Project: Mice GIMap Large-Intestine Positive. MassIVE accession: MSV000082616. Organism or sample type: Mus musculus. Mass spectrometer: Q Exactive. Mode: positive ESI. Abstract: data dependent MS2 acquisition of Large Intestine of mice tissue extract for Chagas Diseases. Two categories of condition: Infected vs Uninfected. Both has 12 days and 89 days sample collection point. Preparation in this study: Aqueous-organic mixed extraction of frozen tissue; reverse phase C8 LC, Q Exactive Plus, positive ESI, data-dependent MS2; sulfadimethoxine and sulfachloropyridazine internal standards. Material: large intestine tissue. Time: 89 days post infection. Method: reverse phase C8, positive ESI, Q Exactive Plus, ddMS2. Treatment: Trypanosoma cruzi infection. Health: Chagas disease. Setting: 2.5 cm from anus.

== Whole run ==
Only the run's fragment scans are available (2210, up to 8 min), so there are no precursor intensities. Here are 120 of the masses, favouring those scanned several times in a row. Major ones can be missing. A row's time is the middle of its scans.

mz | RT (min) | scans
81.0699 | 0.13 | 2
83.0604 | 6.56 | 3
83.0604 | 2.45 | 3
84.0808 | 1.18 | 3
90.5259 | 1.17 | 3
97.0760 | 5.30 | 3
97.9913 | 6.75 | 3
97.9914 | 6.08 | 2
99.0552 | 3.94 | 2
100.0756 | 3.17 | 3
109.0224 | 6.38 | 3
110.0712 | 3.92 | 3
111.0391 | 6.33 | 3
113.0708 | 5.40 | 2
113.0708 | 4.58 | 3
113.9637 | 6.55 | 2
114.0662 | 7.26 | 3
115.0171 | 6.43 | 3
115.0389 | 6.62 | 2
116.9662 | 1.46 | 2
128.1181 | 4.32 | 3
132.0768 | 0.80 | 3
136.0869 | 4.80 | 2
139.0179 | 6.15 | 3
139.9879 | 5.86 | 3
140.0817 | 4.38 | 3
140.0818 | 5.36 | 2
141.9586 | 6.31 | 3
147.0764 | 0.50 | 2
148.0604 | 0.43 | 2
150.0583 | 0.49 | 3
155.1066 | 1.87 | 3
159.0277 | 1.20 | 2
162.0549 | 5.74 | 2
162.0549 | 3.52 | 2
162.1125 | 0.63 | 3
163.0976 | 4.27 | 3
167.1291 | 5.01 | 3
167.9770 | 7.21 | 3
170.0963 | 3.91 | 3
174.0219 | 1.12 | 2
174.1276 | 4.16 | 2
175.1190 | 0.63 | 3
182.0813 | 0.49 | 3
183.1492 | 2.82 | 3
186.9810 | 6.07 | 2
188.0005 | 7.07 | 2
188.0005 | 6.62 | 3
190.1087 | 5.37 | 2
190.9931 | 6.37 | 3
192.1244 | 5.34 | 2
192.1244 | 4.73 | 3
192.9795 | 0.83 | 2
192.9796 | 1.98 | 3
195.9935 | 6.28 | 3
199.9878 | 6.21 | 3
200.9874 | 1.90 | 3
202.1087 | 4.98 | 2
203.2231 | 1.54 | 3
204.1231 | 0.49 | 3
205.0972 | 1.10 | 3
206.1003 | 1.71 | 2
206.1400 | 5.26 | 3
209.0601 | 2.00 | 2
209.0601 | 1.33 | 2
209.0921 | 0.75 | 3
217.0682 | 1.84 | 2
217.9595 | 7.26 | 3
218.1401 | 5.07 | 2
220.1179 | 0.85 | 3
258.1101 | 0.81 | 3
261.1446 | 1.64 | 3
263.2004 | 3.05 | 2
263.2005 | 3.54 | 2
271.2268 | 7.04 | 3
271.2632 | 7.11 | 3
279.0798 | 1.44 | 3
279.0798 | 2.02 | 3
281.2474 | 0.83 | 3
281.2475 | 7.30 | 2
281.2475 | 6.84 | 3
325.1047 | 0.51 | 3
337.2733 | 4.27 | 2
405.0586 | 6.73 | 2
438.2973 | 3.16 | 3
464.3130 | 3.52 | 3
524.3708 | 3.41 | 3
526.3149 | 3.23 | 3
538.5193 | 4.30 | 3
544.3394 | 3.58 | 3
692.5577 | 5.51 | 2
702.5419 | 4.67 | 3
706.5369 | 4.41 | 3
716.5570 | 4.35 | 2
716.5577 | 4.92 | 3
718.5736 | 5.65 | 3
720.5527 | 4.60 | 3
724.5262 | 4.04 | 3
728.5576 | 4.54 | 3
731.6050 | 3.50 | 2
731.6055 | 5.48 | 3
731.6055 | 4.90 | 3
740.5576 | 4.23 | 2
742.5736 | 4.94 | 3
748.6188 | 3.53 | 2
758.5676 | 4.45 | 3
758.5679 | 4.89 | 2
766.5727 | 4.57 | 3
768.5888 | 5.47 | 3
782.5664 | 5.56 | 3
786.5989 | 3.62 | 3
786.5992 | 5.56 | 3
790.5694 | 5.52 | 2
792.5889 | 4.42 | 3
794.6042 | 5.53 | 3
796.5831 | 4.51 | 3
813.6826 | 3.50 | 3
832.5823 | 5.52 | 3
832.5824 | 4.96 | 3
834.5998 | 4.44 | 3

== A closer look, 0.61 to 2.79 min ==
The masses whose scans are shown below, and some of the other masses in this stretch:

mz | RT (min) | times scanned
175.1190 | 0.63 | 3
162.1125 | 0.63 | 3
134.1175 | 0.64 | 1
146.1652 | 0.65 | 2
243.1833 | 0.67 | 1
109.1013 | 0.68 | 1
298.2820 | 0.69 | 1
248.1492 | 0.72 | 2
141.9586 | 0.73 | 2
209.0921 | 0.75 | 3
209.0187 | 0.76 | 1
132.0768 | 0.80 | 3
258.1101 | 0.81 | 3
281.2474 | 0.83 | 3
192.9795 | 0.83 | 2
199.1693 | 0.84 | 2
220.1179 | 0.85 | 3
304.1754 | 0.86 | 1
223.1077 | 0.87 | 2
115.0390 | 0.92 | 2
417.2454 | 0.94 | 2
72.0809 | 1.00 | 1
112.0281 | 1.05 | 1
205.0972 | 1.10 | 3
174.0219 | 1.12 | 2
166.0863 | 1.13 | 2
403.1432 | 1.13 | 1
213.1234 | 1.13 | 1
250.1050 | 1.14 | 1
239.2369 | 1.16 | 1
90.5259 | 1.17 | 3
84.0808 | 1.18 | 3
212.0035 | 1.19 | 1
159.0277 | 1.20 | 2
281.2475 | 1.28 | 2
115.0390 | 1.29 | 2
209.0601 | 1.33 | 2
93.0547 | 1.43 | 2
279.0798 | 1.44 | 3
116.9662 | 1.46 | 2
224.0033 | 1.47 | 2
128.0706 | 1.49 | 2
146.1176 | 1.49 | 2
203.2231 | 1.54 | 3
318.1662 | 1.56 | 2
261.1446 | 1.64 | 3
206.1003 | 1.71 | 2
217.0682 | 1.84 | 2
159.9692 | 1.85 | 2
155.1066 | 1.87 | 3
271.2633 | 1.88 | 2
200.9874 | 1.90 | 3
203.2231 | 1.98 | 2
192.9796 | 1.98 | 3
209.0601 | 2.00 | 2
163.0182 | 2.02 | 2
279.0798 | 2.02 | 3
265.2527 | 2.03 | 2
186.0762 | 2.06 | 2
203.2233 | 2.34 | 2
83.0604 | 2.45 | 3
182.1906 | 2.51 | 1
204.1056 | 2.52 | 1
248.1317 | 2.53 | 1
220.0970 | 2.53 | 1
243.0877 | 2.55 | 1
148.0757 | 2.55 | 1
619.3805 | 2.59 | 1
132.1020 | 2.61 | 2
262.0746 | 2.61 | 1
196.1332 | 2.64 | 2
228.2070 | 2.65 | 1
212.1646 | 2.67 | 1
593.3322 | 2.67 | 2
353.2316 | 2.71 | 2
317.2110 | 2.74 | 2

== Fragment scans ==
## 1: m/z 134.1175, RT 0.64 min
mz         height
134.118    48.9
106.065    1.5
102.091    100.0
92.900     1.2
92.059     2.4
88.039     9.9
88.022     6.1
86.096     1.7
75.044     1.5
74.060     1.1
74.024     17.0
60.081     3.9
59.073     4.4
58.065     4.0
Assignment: Best ion formula, uncertain: C6H16NO2+.
Peak assignments:
58.065 C3H8N+ (C3H8O2 lost)
102.091 C5H12NO+ (CH4O lost)
134.118 precursor

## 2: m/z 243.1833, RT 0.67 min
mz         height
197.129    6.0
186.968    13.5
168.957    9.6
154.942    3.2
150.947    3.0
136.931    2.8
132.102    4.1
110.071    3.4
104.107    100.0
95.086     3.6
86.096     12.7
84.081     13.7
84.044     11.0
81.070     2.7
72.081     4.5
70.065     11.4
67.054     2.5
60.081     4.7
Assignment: By mass alone: 104.107 C5H14NO+, 86.096 C5H12N+, 84.081 C5H10N+, 84.044 C4H6NO+, 70.065 C4H8N+.

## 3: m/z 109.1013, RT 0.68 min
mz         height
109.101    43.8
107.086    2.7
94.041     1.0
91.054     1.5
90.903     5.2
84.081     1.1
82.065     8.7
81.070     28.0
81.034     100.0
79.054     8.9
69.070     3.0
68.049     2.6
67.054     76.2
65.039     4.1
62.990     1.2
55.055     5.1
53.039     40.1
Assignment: The ion is C8H13+.
Peak assignments:
53.039 C4H5+ (C4H8 lost)
55.055 C4H7+ (C4H6 lost)
65.039 C5H5+ (C3H8 lost)
67.054 C5H7+ (C3H6 lost)
79.054 C6H7+ (C2H6 lost)
81.070 C6H9+ (C2H4 lost)
109.101 precursor

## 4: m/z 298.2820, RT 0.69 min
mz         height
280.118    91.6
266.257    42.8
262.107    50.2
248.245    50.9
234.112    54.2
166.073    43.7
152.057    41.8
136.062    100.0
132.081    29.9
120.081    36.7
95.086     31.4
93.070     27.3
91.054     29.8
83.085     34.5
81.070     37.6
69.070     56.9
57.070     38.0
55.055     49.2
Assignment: Neutral losses: CH4O to 266.257. By mass alone: 95.086 C7H11+, 93.070 C7H9+, 91.054 C7H7+, 83.085 C6H11+, 81.070 C6H9+, 69.070 C5H9+, 57.070 C4H9+, 55.055 C4H7+.

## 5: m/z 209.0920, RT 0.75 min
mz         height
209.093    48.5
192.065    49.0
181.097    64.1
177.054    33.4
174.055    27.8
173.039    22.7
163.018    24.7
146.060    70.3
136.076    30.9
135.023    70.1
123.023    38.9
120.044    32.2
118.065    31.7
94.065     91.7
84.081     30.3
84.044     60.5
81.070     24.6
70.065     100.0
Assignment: [M+H]+ of C10H12N2O3, probably Kynurenine, Nc1ccccc1C(=O)CC(N)C(=O)O.
Peak assignments:
70.065 C4H8N+ (C6H5NO3 lost)
81.070 C6H9+ (C4H4N2O3 lost)
84.044 C4H6NO+ (C6H7NO2 lost)
84.081 C5H10N+ (C5H3NO3 lost)
94.065 C6H8N+ (*c1ccccc1N)
118.065 C8H8N+ (C2H5NO3 lost)
120.044 C7H6NO+ (*C(=O)c1ccccc1N)
136.076 C8H10NO+ (*CC(=O)c1ccccc1N)
146.060 C9H8NO+ (CH5NO2 lost)
174.055 C10H8NO2+ (H2O + NH3 lost)
181.097 C9H13N2O2+ (CO lost)
192.065 C10H10NO3+ (NH3 lost)
209.093 precursor
Ranked candidates for C10H12N2O3 [M+H]+:
Kynurenine, Nc1ccccc1C(=O)CC(N)C(=O)O: 84%
none of these: 16%

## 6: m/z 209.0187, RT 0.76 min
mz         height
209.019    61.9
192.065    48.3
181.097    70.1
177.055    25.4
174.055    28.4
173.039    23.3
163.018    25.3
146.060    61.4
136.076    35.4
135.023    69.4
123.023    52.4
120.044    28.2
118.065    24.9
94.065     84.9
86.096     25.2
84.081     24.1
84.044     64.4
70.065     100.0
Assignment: By mass alone: 84.044 C4H6NO+.

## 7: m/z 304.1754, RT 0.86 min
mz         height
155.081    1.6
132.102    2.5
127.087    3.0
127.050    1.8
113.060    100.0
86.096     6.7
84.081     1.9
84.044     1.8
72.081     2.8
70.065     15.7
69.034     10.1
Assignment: [M+NH4]+ of C14H22O6, probably C=C(C)C(=O)OCCOCCOCCOC(=O)C(=C)C.
Peak assignments:
69.034 C4H5O+ (*C(=O)C(=C)C)
113.060 C6H9O2+ (*CCOC(=O)C(=C)C)
Ranked candidates for C14H22O6 [M+NH4]+:
C=C(C)C(=O)OCCOCCOCCOC(=O)C(=C)C: 73%
none of these: 27%

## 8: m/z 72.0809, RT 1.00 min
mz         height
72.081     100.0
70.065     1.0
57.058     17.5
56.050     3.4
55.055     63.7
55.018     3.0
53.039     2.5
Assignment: The ion is C4H10N+.
Peak assignments:
55.055 C4H7+ (NH3 lost)
56.050 C3H6N+ (CH4 lost)
72.081 precursor

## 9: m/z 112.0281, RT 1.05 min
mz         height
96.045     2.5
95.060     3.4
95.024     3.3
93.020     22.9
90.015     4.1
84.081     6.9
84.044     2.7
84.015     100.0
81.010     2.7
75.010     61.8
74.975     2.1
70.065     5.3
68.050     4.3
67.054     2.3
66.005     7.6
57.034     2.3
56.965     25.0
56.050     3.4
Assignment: Unknown.

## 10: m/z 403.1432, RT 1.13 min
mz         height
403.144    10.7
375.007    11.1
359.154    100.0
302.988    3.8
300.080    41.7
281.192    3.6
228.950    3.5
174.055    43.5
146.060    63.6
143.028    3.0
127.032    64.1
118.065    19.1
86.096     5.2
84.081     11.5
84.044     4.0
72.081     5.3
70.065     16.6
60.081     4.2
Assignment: Ranked ion formulas (unconfirmed): C19H23N4O4S+, score 0.77. If right, neutral C19H22N4O4S, [M+H]+. If C19H23N4O4S+: fragment formulas: 359.154 C18H23N4O2S+, 300.080 C15H14N3O2S+, 174.055 C10H8NO2+, 146.060 C9H8NO+, 127.032 C5H7N2S+, 118.065 C8H8N+, 86.096 C5H12N+, 84.081 C5H10N+, 72.081 C4H10N+, 70.065 C4H8N+, 60.081 C3H10N+. Neutral losses: CO2 to 359.154.

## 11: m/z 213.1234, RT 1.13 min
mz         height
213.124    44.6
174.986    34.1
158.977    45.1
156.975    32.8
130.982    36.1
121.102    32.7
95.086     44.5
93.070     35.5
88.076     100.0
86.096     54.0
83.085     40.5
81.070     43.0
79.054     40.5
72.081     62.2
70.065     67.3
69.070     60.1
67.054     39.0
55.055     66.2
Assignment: Best ion formula, uncertain: C10H17N2O3+.
Peak assignments:
55.055 C4H7+ (C6H10N2O3 lost)
67.054 C5H7+ (C5H10N2O3 lost)
69.070 C5H9+ (C5H8N2O3 lost)
70.065 C4H8N+ (C6H9NO3 lost)
72.081 C4H10N+ (C6H7NO3 lost)
79.054 C6H7+ (C4H10N2O3 lost)
81.070 C6H9+ (C4H8N2O3 lost)
83.085 C6H11+ (C4H6N2O3 lost)
86.096 C5H12N+ (C5H5NO3 lost)
88.076 C4H10NO+ (C6H7NO2 lost)
93.070 C7H9+ (C3H8N2O3 lost)
95.086 C7H11+ (C3H6N2O3 lost)
121.102 C9H13+ (CH4N2O3 lost)
213.124 precursor
Ranked candidates for C10H16N2O3 [M+H]+:
Butabarbital, CCC(C)C1(CC)C(=O)N=C(O)NC1=O: 38%
Butobarbital, CCCCC1(CC)C(=O)NC(=O)NC1=O: 10%
none of these: 52%

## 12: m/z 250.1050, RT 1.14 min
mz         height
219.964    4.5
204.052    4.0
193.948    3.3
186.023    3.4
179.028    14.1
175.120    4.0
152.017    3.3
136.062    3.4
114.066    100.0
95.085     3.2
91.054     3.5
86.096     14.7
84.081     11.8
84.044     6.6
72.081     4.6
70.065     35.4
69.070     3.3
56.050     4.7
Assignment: By mass alone: 114.066 C4H8N3O+, 86.096 C5H12N+, 84.081 C5H10N+, 84.044 C4H6NO+, 70.065 C4H8N+.

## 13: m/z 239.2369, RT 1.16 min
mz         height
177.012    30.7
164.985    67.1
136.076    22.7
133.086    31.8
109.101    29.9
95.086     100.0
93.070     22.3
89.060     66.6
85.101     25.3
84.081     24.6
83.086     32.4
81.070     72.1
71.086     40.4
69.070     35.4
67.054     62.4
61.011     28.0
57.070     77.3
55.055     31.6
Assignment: By mass alone: 109.101 C8H13+, 95.086 C7H11+, 85.101 C6H13+, 83.086 C6H11+, 81.070 C6H9+, 71.086 C5H11+, 69.070 C5H9+, 67.054 C5H7+, 57.070 C4H9+, 55.055 C4H7+.

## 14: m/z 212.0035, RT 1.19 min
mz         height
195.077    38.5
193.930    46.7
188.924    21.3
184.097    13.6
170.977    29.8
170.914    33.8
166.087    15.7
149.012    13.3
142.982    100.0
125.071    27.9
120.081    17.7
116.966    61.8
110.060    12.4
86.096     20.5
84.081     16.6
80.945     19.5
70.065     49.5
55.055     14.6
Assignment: Unassigned.

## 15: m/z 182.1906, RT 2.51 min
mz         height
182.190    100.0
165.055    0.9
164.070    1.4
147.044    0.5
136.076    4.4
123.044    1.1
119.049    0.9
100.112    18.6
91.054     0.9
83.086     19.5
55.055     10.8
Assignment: The ion is C12H24N+.
Peak assignments:
55.055 C4H7+ (C8H17N lost)
83.086 C6H11+ (C6H13N lost)
100.112 C6H14N+ (C6H10 lost)
182.190 precursor

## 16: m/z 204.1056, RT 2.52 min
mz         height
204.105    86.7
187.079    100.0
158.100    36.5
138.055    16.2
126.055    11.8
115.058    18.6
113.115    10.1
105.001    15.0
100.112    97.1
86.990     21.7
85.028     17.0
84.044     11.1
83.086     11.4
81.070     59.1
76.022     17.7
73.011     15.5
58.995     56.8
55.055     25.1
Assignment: Ion C9H18NO2S+, likely [M+H]+ of C9H17NO2S; structure open.
Peak assignments:
55.055 C4H7+ (C5H11NO2S lost)
58.995 C2H3S+ (C7H15NO2 lost)
73.011 C3H5S+ (C6H13NO2 lost)
76.022 C2H6NS+ (C7H12O2 lost)
81.070 C6H9+ (C3H9NO2S lost)
83.086 C6H11+ (C3H7NO2S lost)
84.044 C4H6NO+ (C5H12OS lost)
85.028 C4H5O2+ (C5H13NS lost)
86.990 C3H3OS+ (C6H15NO lost)
100.112 C6H14N+ (C3H4O2S lost)
105.001 C3H5O2S+ (C6H13N lost)
115.058 C6H11S+ (C3H7NO2 lost)
126.055 C6H8NO2+
158.100 C8H16NS+ (CH2O2 lost)
187.079 C9H15O2S+ (NH3 lost)
204.105 precursor
Ranked candidates for C9H17NO2S [M+H]+:
2-pentyl-1,3-thiazolidine-4-carboxylic acid, CCCCCC1NC(C(=O)O)CS1: 27%
2-pentan-2-yl-1,3-thiazolidine-4-carboxylic acid, CCCC(C)C1NC(C(=O)O)CS1: 12%
CC(C)CCC1NC(C(=O)O)CS1 (in silico): 4%
CCC(C)CC1NC(C(=O)O)CS1 (in silico): 3%
none of these: 54%

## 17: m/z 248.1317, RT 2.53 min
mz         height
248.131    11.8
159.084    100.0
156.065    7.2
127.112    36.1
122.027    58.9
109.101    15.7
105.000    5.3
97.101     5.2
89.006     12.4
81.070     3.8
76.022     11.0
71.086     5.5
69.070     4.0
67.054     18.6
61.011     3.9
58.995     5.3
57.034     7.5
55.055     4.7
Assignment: Ion C11H22NO3S+, likely [M+H]+ of C11H21NO3S; structure open.
Peak assignments:
55.055 C4H7+ (C7H15NO3S lost)
57.034 C3H5O+ (C8H17NO2S lost)
58.995 C2H3S+ (C9H19NO3 lost)
67.054 C5H7+ (C6H15NO3S lost)
69.070 C5H9+ (C6H13NO3S lost)
71.086 C5H11+ (C6H11NO3S lost)
76.022 C2H6NS+ (C9H16O3 lost)
89.006 C3H5OS+ (C8H17NO2 lost)
97.101 C7H13+ (C4H9NO3S lost)
105.000 C3H5O2S+ (C8H17NO lost)
109.101 C8H13+ (C3H9NO3S lost)
122.027 C3H8NO2S+ (C8H14O lost)
127.112 C8H15O+ (C3H7NO2S lost)
156.065 C7H10NO3+
159.084 C8H15OS+ (C3H7NO2 lost)
248.131 precursor
Ranked candidates for C11H21NO3S [M+H]+:
CCCCCC(=O)CCSCC(N)C(=O)O (in silico): 16%
none of these: 84%

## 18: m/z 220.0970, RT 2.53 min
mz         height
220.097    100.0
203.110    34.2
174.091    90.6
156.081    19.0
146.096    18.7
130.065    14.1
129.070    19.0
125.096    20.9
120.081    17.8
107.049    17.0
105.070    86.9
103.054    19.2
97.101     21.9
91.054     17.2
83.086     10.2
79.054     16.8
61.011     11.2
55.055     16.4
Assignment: The ion is C12H14NO3+.
Peak assignments:
55.055 C4H7+ (C8H7NO3 lost)
79.054 C6H7+ (C6H7NO3 lost)
83.086 C6H11+ (C6H3NO3 lost)
91.054 C7H7+ (C5H7NO3 lost)
103.054 C8H7+ (C4H7NO3 lost)
105.070 C8H9+ (C4H5NO3 lost)
107.049 C7H7O+ (C5H7NO2 lost)
120.081 C8H10N+ (C4H4O3 lost)
129.070 C10H9+ (C2H5NO3 lost)
130.065 C9H8N+ (C3H6O3 lost)
146.096 C10H12N+ (C2H2O3 lost)
156.081 C11H10N+ (CH2O2 + H2O lost)
174.091 C11H12NO+ (CH2O2 lost)
220.097 precursor

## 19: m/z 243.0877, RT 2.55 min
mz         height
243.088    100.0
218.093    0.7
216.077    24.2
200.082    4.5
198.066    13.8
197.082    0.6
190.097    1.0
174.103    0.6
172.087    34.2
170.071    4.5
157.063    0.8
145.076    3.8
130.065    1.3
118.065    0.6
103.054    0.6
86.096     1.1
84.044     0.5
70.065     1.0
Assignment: lumichrome, C12H10N4O2, [M+H]+, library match (level 2). SMILES Cc1cc2nc3nc(O)nc(O)c3nc2cc1C Stereochemistry is not determined.
Peak assignments:
103.054 C8H7+ (C4H4N4O2 lost)
118.065 C8H8N+ (C4H3N3O2 lost)
130.065 C9H8N+ (C3H3N3O2 lost)
145.076 C9H9N2+ (C3H2N2O2 lost)
170.071 C10H8N3+ (C2H3NO2 lost)
172.087 C10H10N3+ (C2HNO2 lost)
198.066 C11H8N3O+ (CH3NO lost)
200.082 C11H10N3O+ (HNCO lost)
216.077 C11H10N3O2+ (HCN lost)
243.088 precursor

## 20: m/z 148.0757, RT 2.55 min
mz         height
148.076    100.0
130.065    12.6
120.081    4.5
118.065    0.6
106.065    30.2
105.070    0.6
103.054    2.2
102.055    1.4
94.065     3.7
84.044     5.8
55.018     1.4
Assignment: The ion is C9H10NO+.
Peak assignments:
55.018 C3H3O+ (C6H7N lost)
84.044 C4H6NO+ (C5H4 lost)
94.065 C6H8N+ (C3H2O lost)
103.054 C8H7+ (CH3NO lost)
106.065 C7H8N+ (C2H2O lost)
120.081 C8H10N+ (CO lost)
130.065 C9H8N+ (H2O lost)
148.076 precursor

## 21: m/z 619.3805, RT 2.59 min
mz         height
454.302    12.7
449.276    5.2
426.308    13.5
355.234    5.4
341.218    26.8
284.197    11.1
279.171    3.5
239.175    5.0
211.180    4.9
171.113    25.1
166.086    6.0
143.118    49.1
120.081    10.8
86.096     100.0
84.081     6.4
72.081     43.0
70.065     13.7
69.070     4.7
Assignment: Ion C31H51N6O7+, likely [M+H]+ of C31H50N6O7; structure open.
Peak assignments:
69.070 C5H9+
70.065 C4H8N+
72.081 C4H10N+
84.081 C5H10N+
86.096 C5H12N+
120.081 C8H10N+
143.118 C7H15N2O+
166.086 C9H12NO2+
171.113 C8H15N2O2+
211.180 C12H23N2O+
239.175 C13H23N2O2+
284.197 C14H26N3O3+
341.218 C16H29N4O4+
355.234 C17H31N4O4+
426.308 C21H40N5O4+ (C10H11NO3 lost)
449.276 C23H37N4O5+ (C8H14N2O2 lost)
454.302 C22H40N5O5+ (C9H11NO2 lost)

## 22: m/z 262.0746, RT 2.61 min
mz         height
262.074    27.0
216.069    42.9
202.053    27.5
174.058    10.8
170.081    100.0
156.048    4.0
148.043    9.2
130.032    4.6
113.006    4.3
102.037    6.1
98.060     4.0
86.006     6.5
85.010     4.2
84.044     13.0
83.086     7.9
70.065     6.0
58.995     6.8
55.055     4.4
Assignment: The ion is C10H16NO5S+.
Peak assignments:
55.055 C4H7+
58.995 C2H3S+
70.065 C4H8N+ (C6H8O5S lost)
83.086 C6H11+ (C4H5NO5S lost)
84.044 C4H6NO+ (C6H10O4S lost)
85.010 C4H5S+ (C6H11NO5 lost)
86.006 C3H4NS+ (C7H12O5 lost)
98.060 C5H8NO+ (C5H8O4S lost)
102.037 C4H8NS+ (C6H8O5 lost)
113.006 C5H5OS+ (C5H11NO4 lost)
130.032 C5H8NOS+ (C5H8O4 lost)
148.043 C5H10NO2S+ (C5H6O3 lost)
156.048 C7H10NOS+ (C3H6O4 lost)
170.081 C8H12NO3+ (C2H4O2S lost)
174.058 C7H12NO2S+ (C3H4O3 lost)
202.053 C8H12NO3S+ (C2H4O2 lost)
216.069 C9H14NO3S+ (CH2O2 lost)
262.074 precursor
Ranked candidates for C10H17NO6S [M+H-H2O]+:
O=C(O)CCCC(NC(CCS)C(=O)O)C(=O)O: 6%
CSCCC(NC(CCC(=O)O)C(=O)O)C(=O)O: 4%
none of these: 90%

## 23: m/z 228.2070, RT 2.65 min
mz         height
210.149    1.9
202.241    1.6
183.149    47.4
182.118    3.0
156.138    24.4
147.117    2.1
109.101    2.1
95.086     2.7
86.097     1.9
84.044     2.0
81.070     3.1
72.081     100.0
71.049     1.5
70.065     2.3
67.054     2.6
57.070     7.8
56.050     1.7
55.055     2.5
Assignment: The ion is C12H26N3O+.
Peak assignments:
57.070 C4H9+ (C8H17N3O lost)
72.081 C4H10N+ (C8H16N2O lost)
156.138 C9H18NO+ (C3H8N2 lost)
183.149 C10H19N2O+ (C2H7N lost)

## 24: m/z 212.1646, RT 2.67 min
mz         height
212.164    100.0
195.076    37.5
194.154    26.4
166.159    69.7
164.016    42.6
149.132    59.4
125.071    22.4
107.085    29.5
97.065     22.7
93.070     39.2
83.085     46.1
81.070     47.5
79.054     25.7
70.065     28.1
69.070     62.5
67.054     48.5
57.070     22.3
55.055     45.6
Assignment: The ion is C12H22NO2+.
Peak assignments:
55.055 C4H7+ (C8H15NO2 lost)
57.070 C4H9+ (C8H13NO2 lost)
67.054 C5H7+ (C7H15NO2 lost)
69.070 C5H9+ (C7H13NO2 lost)
70.065 C4H8N+ (C8H14O2 lost)
79.054 C6H7+ (C6H15NO2 lost)
81.070 C6H9+ (C6H13NO2 lost)
83.085 C6H11+ (C6H11NO2 lost)
93.070 C7H9+ (C5H13NO2 lost)
97.065 C6H9O+ (C6H13NO lost)
107.085 C8H11+ (C4H11NO2 lost)
149.132 C11H17+ (CH5NO2 lost)
166.159 C11H20N+ (CH2O2 lost)
194.154 C12H20NO+ (H2O lost)
212.164 precursor

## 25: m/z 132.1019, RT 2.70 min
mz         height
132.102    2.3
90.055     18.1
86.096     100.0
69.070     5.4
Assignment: Ion C6H14NO2+, likely [M+H]+ of C6H13NO2; structure open.
Peak assignments:
69.070 C5H9+ (CH5NO2 lost)
86.096 C5H12N+ (CH2O2 lost)
90.055 C3H8NO2+ (C3H6 lost)
132.102 precursor
Ranked candidates for C6H13NO2 [M+H]+:
Leucine, CC(C)CC(N)C(=O)O: 35%
Isoleucine, CCC(C)C(N)C(=O)O: 6%
none of these: 59%

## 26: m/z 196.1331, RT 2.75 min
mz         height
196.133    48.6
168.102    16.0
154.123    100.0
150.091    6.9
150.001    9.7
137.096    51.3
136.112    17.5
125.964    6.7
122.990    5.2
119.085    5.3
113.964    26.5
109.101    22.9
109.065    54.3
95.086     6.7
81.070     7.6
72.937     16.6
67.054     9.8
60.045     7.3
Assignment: The ion is C11H18NO2+.
Peak assignments:
60.045 C2H6NO+ (C9H12O lost)
67.054 C5H7+ (C6H11NO2 lost)
81.070 C6H9+ (C5H9NO2 lost)
95.086 C7H11+ (C4H7NO2 lost)
109.065 C7H9O+ (C4H9NO lost)
109.101 C8H13+ (C3H5NO2 lost)
119.085 C9H11+ (C2H7NO2 lost)
136.112 C9H14N+ (C2H4O2 lost)
137.096 C9H13O+ (C2H5NO lost)
150.091 C9H12NO+ (C2H6O lost)
154.123 C9H16NO+ (C2H2O lost)
168.102 C9H14NO2+ (C2H4 lost)
196.133 precursor

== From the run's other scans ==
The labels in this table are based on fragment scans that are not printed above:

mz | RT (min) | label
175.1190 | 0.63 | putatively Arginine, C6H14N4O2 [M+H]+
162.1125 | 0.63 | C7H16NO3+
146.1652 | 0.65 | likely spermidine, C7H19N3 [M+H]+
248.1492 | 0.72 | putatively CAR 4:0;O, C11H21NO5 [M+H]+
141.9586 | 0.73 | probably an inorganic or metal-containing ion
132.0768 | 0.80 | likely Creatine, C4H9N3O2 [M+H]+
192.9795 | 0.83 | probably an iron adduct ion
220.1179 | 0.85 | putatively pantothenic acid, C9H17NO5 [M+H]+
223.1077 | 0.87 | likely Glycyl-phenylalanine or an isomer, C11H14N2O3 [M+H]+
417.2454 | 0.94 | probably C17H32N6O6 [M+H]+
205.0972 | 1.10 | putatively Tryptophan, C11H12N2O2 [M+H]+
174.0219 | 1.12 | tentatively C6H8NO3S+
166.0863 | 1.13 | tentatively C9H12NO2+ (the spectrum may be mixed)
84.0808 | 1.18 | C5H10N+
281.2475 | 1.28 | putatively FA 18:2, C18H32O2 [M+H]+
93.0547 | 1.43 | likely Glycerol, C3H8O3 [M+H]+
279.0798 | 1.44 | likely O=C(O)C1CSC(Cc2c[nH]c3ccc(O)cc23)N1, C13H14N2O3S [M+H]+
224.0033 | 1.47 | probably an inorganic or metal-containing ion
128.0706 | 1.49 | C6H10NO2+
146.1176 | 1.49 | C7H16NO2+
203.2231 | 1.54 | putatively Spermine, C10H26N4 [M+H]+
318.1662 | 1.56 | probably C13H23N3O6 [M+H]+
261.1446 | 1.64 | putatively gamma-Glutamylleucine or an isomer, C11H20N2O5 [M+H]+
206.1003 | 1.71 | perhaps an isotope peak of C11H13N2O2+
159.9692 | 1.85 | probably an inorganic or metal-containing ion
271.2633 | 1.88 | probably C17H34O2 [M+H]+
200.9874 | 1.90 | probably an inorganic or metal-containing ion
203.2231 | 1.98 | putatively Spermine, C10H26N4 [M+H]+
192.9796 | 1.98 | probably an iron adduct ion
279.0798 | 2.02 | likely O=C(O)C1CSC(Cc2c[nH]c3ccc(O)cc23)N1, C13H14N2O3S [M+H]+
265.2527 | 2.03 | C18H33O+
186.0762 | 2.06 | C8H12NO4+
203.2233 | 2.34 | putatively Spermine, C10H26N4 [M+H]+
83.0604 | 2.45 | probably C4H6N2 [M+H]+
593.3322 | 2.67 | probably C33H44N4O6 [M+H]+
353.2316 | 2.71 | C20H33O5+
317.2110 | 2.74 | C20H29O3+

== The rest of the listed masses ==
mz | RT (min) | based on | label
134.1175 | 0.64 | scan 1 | tentatively C6H16NO2+
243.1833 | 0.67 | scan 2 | unknown
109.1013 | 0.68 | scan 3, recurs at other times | C8H13+ (perhaps background, or a peak's tail)
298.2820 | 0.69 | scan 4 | unknown
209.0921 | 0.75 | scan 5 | likely Kynurenine, C10H12N2O3 [M+H]+
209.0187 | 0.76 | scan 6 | unknown
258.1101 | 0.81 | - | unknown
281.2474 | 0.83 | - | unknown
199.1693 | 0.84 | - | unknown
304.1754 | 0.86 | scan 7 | likely C=C(C)C(=O)OCCOCCOCCOC(=O)C(=C)C, C14H22O6 [M+NH4]+, usually a lab contaminant
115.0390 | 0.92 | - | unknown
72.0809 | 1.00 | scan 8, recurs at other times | C4H10N+ (perhaps background, or a peak's tail)
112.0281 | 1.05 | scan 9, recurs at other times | unknown (perhaps background, or a peak's tail)
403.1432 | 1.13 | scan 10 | unknown
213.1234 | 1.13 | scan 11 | tentatively C10H17N2O3+
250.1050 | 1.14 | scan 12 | unknown
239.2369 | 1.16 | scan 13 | unknown
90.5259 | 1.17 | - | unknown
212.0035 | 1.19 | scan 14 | unknown
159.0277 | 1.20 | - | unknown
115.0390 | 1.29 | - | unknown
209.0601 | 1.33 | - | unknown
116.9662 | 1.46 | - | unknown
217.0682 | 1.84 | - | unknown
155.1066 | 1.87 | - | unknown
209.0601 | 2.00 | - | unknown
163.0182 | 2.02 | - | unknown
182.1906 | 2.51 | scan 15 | C12H24N+
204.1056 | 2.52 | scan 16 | probably C9H17NO2S [M+H]+
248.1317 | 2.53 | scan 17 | probably C11H21NO3S [M+H]+
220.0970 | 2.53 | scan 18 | C12H14NO3+
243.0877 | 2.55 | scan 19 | putatively lumichrome, C12H10N4O2 [M+H]+
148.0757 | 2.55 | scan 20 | C9H10NO+
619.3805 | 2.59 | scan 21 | probably C31H50N6O7 [M+H]+
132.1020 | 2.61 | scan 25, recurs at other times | probably C6H13NO2 [M+H]+ (perhaps background, or a peak's tail)
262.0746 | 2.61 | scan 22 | C10H16NO5S+
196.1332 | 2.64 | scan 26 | C11H18NO2+
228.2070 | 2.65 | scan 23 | C12H26N3O+
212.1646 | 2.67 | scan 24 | C12H22NO2+